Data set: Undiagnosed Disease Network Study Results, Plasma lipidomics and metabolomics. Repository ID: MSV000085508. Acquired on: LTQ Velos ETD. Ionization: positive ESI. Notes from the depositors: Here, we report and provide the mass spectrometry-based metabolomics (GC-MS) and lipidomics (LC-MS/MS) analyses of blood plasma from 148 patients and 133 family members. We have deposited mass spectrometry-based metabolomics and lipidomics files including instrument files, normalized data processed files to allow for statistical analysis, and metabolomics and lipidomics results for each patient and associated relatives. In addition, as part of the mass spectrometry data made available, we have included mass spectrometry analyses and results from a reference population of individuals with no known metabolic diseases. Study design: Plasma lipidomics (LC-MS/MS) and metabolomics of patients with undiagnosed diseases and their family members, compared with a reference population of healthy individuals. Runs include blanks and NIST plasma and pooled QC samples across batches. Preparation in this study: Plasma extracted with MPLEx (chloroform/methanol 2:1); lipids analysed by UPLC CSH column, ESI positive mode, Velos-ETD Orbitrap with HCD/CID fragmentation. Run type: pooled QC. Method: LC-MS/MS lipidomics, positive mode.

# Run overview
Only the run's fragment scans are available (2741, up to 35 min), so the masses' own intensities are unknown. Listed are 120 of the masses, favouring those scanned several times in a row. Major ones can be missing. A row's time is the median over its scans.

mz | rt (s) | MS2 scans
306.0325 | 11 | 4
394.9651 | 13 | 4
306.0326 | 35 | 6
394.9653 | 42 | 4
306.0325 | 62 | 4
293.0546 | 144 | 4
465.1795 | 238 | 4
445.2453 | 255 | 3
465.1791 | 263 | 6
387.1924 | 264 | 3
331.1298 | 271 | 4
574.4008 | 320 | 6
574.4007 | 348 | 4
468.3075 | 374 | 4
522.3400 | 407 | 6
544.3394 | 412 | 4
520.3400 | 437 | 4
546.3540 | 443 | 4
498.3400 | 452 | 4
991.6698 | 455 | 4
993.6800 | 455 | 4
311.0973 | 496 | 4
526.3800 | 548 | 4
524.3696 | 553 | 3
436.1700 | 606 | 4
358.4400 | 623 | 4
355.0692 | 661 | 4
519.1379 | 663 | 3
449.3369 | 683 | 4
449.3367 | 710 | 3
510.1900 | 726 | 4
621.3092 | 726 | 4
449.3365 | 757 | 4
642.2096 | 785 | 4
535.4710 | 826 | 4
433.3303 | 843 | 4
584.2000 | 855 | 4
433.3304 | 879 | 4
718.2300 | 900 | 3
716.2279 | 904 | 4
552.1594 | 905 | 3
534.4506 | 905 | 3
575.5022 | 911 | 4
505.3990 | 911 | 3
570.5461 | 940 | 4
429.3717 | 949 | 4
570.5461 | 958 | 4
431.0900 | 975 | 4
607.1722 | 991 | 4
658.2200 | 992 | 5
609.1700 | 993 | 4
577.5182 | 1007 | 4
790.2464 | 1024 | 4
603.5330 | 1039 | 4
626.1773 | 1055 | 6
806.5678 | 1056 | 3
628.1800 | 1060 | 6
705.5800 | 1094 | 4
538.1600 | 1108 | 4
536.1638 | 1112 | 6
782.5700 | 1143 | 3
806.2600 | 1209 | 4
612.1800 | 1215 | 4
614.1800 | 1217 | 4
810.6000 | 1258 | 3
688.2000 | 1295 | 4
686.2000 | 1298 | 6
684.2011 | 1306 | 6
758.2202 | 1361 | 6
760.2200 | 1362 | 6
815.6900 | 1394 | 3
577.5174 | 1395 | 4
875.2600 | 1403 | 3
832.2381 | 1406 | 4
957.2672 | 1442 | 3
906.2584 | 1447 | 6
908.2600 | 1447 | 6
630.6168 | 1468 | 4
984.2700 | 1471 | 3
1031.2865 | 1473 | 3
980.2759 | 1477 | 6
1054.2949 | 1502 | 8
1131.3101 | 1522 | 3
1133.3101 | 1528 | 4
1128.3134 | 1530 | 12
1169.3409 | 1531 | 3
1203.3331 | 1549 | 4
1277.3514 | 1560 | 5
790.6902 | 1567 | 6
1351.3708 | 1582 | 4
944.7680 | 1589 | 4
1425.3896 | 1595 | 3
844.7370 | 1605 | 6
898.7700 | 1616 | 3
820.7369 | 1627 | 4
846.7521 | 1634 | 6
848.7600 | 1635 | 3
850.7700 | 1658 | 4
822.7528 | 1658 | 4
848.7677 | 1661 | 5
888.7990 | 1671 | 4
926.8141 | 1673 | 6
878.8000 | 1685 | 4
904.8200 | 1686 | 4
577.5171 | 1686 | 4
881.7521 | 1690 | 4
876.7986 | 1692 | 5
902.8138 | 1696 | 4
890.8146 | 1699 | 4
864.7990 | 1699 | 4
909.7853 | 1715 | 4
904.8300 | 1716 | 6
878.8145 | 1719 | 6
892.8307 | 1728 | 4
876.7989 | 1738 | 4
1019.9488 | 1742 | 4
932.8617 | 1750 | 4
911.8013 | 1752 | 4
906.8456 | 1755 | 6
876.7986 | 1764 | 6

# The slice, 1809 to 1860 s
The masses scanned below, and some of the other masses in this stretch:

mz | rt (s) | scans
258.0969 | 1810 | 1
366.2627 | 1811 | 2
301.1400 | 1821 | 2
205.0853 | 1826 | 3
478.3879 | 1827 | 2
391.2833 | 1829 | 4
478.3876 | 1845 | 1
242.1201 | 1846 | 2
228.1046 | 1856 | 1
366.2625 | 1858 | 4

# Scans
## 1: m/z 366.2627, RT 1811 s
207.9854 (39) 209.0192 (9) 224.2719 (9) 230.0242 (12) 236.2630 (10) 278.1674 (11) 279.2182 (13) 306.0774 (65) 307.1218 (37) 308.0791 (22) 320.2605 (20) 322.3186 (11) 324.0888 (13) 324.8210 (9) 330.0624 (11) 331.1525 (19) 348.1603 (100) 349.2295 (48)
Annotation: Best ion formula, uncertain: C21H36NO4+. A better scan would help confirm this. Much of the strong signal is not assigned to this ion.

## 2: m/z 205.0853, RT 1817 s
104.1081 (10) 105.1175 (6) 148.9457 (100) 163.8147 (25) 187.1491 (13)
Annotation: Best ion formula, uncertain: C12H13O3+. A better scan would help confirm this. Much of the strong signal is not assigned to this ion.

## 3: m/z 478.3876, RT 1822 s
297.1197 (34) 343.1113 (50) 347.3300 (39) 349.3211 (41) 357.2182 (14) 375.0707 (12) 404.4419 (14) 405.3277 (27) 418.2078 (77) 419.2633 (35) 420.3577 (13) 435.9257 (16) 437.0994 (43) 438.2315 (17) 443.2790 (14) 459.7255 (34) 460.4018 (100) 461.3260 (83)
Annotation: Best ion formula, uncertain: C29H52NO4+. Much of the strong signal is not assigned to this ion.

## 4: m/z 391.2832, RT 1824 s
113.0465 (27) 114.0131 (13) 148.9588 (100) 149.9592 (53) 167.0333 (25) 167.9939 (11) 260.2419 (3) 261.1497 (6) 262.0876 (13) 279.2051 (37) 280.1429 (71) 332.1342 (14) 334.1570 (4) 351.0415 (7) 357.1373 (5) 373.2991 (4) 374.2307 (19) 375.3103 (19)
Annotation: Best ion formula, uncertain: C24H39O4+. Much of the strong signal is not assigned to this ion.

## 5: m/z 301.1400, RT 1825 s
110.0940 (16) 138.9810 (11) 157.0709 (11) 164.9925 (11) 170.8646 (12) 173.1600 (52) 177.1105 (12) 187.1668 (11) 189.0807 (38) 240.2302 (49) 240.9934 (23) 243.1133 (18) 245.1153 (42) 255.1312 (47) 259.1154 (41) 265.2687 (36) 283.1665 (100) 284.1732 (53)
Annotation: Best ion formula, uncertain: C16H22NaO4+. A better scan would help confirm this. Much of the strong signal is not assigned to this ion.

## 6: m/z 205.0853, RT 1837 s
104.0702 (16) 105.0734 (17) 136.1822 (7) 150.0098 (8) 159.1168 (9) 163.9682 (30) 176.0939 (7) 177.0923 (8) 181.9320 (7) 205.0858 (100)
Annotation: Best ion formula, uncertain: C12H13O3+. A better scan would help confirm this.

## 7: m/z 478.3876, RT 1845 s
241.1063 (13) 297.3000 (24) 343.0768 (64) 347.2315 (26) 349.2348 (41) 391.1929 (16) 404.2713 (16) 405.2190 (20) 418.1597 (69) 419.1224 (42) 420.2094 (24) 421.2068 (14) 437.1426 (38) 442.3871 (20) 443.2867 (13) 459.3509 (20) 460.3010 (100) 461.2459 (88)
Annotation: Best ion formula, uncertain: C29H52NO4+. Much of the strong signal is not assigned to this ion.

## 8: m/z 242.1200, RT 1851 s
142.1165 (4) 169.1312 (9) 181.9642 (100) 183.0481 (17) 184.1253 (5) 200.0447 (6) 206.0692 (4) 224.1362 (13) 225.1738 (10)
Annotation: Precursor loses C3H9N to 183.0481. Best ion formula, uncertain: C12H20NO2S+. A better scan would help confirm this. Much of the strong signal is not assigned to this ion.

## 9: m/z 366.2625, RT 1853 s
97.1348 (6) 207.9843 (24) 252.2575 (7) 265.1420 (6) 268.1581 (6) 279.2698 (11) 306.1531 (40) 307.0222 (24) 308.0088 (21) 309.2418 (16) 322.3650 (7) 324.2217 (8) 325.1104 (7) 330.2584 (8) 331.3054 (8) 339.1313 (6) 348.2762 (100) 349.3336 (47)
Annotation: Best ion formula, uncertain: C21H36NO4+. Much of the strong signal is not assigned to this ion.

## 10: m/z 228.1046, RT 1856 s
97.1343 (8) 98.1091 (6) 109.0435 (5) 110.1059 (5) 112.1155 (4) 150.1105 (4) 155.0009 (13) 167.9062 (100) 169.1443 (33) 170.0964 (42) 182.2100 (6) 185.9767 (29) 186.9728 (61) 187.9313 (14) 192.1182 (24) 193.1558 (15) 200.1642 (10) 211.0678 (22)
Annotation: No confident formula. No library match.

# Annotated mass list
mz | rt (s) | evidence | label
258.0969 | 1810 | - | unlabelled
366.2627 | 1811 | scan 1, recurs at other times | tentatively C21H36NO4+ (the spectrum may be mixed) (perhaps background, or a peak's tail)
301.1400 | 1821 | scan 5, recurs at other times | tentatively C16H22NaO4+ (the spectrum may be mixed) (perhaps background, or a peak's tail)
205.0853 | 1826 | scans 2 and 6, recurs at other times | tentatively C12H13O3+ (the spectrum may be mixed) (perhaps background, or a peak's tail)
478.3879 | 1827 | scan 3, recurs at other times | tentatively C29H52NO4+ (the spectrum may be mixed) (perhaps background, or a peak's tail)
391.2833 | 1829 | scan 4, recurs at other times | tentatively C24H39O4+ (the spectrum may be mixed) (perhaps background, or a peak's tail)
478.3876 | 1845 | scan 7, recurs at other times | tentatively C29H52NO4+ (the spectrum may be mixed) (perhaps background, or a peak's tail)
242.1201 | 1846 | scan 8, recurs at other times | tentatively C12H20NO2S+ (the spectrum may be mixed) (perhaps background, or a peak's tail)
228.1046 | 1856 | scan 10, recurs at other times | unlabelled (perhaps background, or a peak's tail)
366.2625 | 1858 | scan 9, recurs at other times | tentatively C21H36NO4+ (the spectrum may be mixed) (perhaps background, or a peak's tail)